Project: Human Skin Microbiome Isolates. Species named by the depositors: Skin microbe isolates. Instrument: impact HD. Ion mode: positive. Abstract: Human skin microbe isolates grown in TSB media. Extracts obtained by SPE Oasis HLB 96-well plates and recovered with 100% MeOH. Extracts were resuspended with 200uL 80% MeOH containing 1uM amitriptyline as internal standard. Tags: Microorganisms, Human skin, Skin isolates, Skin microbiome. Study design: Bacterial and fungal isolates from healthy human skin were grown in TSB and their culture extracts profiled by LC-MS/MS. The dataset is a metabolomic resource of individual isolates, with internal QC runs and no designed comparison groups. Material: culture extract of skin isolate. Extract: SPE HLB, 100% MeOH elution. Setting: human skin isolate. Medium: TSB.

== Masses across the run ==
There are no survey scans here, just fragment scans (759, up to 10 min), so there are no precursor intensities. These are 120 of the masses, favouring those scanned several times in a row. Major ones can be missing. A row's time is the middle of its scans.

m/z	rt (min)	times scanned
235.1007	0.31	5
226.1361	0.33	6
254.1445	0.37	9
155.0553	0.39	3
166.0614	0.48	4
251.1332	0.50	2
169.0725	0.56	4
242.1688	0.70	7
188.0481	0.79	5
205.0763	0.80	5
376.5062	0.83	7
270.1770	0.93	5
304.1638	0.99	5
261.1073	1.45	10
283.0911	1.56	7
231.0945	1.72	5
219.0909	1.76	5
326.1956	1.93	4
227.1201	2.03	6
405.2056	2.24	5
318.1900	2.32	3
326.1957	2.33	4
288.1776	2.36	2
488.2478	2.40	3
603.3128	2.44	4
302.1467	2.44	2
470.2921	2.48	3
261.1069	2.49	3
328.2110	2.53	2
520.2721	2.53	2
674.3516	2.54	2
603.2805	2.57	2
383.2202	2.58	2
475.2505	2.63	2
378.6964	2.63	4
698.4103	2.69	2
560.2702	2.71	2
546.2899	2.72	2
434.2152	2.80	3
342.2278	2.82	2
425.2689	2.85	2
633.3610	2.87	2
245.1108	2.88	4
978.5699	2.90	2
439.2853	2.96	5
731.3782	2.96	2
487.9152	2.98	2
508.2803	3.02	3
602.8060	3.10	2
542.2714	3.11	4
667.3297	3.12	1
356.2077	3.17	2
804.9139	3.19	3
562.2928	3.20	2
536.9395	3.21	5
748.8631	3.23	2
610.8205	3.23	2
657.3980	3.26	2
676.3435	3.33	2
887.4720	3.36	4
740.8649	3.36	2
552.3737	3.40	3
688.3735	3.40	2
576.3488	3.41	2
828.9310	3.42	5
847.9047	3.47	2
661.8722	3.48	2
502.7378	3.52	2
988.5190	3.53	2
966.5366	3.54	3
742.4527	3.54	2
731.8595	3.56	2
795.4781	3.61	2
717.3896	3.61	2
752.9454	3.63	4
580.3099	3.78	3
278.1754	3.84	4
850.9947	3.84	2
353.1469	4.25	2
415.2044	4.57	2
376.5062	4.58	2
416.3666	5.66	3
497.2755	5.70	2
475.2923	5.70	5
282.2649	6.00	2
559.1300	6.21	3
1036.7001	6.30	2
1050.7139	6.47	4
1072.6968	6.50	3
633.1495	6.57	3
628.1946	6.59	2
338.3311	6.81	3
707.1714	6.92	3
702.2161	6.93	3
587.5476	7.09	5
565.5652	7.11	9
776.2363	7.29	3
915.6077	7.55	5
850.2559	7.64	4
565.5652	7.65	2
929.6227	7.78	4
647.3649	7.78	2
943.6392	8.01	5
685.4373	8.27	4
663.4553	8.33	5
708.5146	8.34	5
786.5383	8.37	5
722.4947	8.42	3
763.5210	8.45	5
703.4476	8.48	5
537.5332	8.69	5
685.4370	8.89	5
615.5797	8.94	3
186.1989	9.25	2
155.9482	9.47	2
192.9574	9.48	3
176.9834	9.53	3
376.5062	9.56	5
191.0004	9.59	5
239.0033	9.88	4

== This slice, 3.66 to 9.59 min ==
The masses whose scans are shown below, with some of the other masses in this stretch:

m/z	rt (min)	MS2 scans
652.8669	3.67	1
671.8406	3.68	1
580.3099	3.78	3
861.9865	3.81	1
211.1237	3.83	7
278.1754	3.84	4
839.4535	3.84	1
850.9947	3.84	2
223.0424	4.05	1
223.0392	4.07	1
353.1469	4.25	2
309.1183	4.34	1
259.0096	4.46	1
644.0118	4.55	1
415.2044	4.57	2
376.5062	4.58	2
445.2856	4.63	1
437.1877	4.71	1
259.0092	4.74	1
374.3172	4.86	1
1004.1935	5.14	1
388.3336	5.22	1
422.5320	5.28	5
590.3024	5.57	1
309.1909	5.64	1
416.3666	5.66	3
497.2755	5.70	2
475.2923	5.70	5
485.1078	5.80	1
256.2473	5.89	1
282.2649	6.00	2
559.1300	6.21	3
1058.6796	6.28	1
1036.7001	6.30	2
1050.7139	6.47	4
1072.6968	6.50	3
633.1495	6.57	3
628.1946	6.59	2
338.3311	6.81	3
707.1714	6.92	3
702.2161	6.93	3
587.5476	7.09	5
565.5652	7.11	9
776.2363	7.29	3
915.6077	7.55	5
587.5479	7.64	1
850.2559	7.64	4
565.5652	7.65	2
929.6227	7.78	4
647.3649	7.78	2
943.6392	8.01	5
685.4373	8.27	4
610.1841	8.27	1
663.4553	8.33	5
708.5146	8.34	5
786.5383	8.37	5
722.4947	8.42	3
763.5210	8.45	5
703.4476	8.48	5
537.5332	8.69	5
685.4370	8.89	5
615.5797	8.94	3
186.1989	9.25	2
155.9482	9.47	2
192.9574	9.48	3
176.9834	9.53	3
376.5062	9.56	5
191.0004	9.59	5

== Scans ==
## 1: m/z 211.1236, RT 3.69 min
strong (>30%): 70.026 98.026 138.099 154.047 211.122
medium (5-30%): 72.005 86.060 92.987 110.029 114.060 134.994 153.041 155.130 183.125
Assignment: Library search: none. Formula: undetermined.

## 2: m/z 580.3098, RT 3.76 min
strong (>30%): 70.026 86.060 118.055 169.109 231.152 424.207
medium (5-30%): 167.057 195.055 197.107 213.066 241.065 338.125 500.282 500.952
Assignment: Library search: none. Formula: undetermined. Small ions: 167.057 C6H7N4O2+, 86.060 C4H8NO+.

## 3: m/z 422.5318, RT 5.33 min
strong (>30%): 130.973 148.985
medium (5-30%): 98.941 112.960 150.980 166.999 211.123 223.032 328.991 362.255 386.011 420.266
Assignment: Reads as inorganic or metal-containing ion. (p = 0.80)

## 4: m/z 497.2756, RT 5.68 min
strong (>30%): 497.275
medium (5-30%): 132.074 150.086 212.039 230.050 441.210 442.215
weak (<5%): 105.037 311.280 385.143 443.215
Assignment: Best ion formula, uncertain: C26H34N8NaO+. A better scan would help confirm this.

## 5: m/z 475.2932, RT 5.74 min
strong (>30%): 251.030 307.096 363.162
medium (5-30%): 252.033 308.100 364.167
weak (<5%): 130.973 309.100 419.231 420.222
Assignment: Best ion formula, uncertain: C26H35N8O+. Another ion of the same compound would help confirm this. Much of the strong signal is not assigned to this ion.

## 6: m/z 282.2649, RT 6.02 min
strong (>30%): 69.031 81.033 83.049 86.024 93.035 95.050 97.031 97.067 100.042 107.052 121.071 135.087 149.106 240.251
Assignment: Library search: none. Formula: undetermined.

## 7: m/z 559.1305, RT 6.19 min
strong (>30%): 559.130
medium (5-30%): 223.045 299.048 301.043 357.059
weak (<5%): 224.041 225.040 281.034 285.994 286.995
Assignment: Best ion formula, uncertain: C26H25ClN6NaO3S+. A better scan would help confirm this. (p = 0.69).
Annotated peaks:
  286.995 C10H5ClN4NaO3+
  559.130 precursor
Chance of each structure for C26H25ClN6O3S [M+Na]+:
  N#CCCN(C1CCCC1)S(=O)(=O)c1ccc(Nc2ncc3c(n2)-c2ccc(Cl)cc2NC(=O)C3)cc1: 8%
  [C-]#[N+]CCN(C1CCCC1)S(=O)(=O)c1ccc(Nc2ncc3c(n2)-c2ccc(Cl)cc2NC(=O)C3)cc1: 3%
  other: 89%

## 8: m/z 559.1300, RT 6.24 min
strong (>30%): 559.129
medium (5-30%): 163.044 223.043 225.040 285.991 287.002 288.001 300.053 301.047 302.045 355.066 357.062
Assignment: Best ion formula, uncertain: C26H25ClN6NaO3S+. A better scan would help confirm this. (p = 0.69).
Annotated peaks:
  223.043 C11H11O3S+
  559.129 precursor
Chance of each structure for C26H25ClN6O3S [M+Na]+:
  N#CCCN(C1CCCC1)S(=O)(=O)c1ccc(Nc2ncc3c(n2)-c2ccc(Cl)cc2NC(=O)C3)cc1: 8%
  [C-]#[N+]CCN(C1CCCC1)S(=O)(=O)c1ccc(Nc2ncc3c(n2)-c2ccc(Cl)cc2NC(=O)C3)cc1: 3%
  other: 89%

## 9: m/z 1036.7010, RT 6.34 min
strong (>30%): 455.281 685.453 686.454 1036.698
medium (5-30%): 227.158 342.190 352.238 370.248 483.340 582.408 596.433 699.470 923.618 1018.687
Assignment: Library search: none. Formula: undetermined. Precursor loses H2O to 1018.687.

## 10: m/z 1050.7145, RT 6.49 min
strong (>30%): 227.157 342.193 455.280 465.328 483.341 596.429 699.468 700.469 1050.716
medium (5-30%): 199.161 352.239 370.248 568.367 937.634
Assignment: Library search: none. Formula: undetermined.

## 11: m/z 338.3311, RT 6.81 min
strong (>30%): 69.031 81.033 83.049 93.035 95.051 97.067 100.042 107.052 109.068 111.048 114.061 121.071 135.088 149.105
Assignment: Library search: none. Formula: undetermined. Small ions: 83.049 C5H7O+.

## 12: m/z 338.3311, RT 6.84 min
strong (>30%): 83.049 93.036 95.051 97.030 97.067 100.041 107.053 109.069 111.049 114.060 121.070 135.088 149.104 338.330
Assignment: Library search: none. Formula: undetermined.

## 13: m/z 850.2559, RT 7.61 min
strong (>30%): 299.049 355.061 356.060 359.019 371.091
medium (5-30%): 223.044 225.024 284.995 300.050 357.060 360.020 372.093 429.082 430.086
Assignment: Best ion formula, uncertain: C42H44NO18+. Another ion of the same compound would help confirm this. (p = 0.78).
Annotated peaks:
  223.044 C7H11O8+
  225.024 C6H9O9+
  284.995 C6H7NO12+•
  356.060 C14H14NO10+
  357.060 C18H13O8+
  371.091 C23H15O5+
  429.082 C21H17O10+

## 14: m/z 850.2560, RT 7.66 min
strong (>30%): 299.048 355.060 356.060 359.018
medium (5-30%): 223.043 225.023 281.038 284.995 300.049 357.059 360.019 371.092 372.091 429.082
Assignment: Best ion formula, uncertain: C42H44NO18+. Another ion of the same compound would help confirm this. (p = 0.76).
Annotated peaks:
  225.023 C6H9O9+
  356.060 C14H14NO10+
  371.092 C23H15O5+
  429.082 C21H17O10+

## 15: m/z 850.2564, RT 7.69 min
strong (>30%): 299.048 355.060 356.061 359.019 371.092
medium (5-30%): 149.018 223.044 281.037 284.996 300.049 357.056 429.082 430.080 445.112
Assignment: Best ion formula, uncertain: C42H44NO18+. Another ion of the same compound would help confirm this. (p = 0.78).
Annotated peaks:
  223.044 C7H11O8+
  284.996 C6H7NO12+•
  371.092 C23H15O5+
  429.082 C21H17O10+
  445.112 C22H21O10+

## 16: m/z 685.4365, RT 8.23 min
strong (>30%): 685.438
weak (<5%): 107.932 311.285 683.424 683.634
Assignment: Ion formula C42H63NaO4P+; adduct and structure open. Another ion of the same compound would help confirm this.

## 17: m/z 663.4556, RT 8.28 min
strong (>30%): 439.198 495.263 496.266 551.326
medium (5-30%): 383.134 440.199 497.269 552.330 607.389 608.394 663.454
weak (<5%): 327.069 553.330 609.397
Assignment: Ion formula C42H64O4P+; adduct and structure open. A better scan would help confirm this.

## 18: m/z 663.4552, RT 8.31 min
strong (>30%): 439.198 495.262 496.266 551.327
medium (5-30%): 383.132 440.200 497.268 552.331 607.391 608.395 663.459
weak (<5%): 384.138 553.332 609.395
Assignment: Ion formula C42H64O4P+; adduct and structure open. A better scan would help confirm this.

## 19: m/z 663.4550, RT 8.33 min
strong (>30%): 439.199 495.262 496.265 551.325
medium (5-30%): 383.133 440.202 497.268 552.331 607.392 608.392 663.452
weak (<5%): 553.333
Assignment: Ion formula C42H64O4P+; adduct and structure open. A better scan would help confirm this.

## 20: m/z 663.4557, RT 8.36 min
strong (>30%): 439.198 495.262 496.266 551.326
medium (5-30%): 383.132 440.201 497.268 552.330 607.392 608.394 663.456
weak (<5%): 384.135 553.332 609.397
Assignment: Ion formula C42H64O4P+; adduct and structure open. A better scan would help confirm this.

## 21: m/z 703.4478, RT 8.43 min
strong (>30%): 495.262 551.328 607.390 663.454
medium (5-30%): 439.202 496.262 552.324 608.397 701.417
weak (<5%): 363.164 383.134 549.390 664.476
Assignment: Best ion formula, uncertain: C42H65NaO5P+. (p = 0.87).
Annotated peaks:
  495.262 C28H41NaO4P+
  663.454 C42H64O4P+ (HNaO lost)

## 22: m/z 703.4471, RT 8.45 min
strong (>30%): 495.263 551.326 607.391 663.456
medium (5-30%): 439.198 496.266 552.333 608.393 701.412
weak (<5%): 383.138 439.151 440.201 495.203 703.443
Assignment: Best ion formula, uncertain: C42H65NaO5P+. (p = 0.87).
Annotated peaks:
  495.263 C28H41NaO4P+
  551.326 C32H49NaO4P+ (C10H16O lost)
  552.333 C32H50NaO4P+•
  703.443 precursor

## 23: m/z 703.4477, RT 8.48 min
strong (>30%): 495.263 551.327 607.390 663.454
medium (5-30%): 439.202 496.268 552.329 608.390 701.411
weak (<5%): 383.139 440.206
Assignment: Best ion formula, uncertain: C42H65NaO5P+. (p = 0.87).
Annotated peaks:
  495.263 C28H41NaO4P+
  663.454 C42H64O4P+ (HNaO lost)

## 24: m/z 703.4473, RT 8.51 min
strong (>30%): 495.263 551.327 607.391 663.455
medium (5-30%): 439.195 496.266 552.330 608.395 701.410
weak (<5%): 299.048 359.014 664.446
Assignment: Best ion formula, uncertain: C42H65NaO5P+. (p = 0.87).
Annotated peaks:
  495.263 C28H41NaO4P+
  607.391 C38H56O4P+ (C4H9NaO lost)
  663.455 C42H64O4P+ (HNaO lost)

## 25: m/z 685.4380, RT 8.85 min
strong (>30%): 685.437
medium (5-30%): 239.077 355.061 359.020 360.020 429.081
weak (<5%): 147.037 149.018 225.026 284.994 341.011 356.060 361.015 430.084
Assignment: Best ion formula, uncertain: C42H63NaO4P+. Another ion of the same compound would help confirm this.

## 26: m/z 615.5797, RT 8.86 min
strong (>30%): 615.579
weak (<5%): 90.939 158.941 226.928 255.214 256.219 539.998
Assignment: Best ion formula, uncertain: C38H76N2NaO2+. A better scan would help confirm this.

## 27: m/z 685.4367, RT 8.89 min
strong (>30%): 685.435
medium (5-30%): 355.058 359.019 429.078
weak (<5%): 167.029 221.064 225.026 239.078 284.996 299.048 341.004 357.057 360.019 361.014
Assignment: Ion formula C42H63NaO4P+; adduct and structure open. Another ion of the same compound would help confirm this.

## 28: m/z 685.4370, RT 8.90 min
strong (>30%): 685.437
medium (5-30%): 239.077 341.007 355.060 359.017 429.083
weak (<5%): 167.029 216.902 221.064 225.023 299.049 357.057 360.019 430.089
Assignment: Ion formula C42H63NaO4P+; adduct and structure open. Another ion of the same compound would help confirm this.

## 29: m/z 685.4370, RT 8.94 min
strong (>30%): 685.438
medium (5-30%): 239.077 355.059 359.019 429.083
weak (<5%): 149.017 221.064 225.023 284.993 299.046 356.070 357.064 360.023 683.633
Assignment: Best ion formula, uncertain: C42H63NaO4P+. Another ion of the same compound would help confirm this.

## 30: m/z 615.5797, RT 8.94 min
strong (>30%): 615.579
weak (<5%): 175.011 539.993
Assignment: Reads as inorganic or metal-containing ion. A better scan would help confirm this. (p = 0.78)

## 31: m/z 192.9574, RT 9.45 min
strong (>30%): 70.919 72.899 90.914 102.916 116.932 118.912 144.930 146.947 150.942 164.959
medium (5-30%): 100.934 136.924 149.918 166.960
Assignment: Reads as inorganic or metal-containing ion. (p = 0.80)

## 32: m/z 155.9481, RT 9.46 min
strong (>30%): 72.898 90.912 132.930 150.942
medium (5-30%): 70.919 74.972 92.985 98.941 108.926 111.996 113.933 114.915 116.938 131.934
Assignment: Reads as inorganic or metal-containing ion. (p = 0.80)

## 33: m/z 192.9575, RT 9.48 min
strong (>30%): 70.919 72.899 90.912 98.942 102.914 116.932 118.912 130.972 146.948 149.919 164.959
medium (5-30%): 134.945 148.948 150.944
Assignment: Reads as inorganic or metal-containing ion. (p = 0.80)

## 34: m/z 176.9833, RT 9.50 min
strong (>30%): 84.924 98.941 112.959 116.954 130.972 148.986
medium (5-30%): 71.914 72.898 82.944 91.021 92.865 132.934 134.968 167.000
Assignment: Reads as inorganic or metal-containing ion. (p = 0.80)

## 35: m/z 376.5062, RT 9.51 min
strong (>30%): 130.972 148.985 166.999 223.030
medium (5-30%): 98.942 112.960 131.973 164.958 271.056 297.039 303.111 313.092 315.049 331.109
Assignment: Reads as inorganic or metal-containing ion. A better scan would help confirm this. (p = 0.74)

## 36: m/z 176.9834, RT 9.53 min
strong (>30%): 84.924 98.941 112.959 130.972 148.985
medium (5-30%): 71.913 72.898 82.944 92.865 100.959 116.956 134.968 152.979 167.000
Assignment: Reads as inorganic or metal-containing ion. (p = 0.80)

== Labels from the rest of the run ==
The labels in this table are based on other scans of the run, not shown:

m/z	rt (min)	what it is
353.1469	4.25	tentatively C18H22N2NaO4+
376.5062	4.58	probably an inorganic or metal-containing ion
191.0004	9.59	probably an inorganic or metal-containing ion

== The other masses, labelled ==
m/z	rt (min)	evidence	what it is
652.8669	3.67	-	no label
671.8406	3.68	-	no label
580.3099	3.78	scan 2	no label
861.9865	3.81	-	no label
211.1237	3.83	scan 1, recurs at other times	no label (perhaps background, or a peak's tail)
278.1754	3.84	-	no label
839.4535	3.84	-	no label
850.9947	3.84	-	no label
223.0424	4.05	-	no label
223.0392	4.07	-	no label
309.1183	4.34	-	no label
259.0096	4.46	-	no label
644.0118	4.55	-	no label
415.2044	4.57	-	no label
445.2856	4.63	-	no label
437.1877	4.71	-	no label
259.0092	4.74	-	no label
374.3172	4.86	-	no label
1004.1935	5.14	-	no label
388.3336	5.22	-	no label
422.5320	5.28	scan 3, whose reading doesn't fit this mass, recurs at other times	no label (perhaps background, or a peak's tail)
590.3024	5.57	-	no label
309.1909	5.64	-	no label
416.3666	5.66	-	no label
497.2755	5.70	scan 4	tentatively C26H34N8NaO+
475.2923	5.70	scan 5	tentatively C26H35N8O+ (the spectrum may be mixed)
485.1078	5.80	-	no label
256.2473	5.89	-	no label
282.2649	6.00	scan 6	no label
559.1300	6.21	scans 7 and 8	tentatively C26H25ClN6NaO3S+
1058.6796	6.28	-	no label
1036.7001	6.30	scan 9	no label
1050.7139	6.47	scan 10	no label
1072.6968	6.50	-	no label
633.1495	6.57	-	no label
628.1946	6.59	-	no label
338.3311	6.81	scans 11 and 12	no label
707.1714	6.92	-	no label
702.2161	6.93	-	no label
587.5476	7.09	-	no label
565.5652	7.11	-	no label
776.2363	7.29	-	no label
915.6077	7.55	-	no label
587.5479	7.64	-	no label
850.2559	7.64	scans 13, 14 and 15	tentatively C42H44NO18+
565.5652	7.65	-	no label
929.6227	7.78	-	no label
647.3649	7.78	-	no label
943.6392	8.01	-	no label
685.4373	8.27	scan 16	probably C42H63NaO4P+
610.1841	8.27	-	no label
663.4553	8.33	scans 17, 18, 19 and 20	probably C42H64O4P+
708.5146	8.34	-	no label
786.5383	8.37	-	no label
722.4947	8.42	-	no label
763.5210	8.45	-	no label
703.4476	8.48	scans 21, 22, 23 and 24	tentatively C42H65NaO5P+
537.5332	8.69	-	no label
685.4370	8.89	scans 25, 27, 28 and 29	tentatively C42H63NaO4P+
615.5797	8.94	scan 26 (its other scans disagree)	tentatively C38H76N2NaO2+
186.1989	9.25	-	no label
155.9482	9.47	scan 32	probably an inorganic or metal-containing ion
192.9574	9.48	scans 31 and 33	probably an inorganic or metal-containing ion
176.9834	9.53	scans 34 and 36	probably an inorganic or metal-containing ion
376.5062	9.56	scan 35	probably an inorganic or metal-containing ion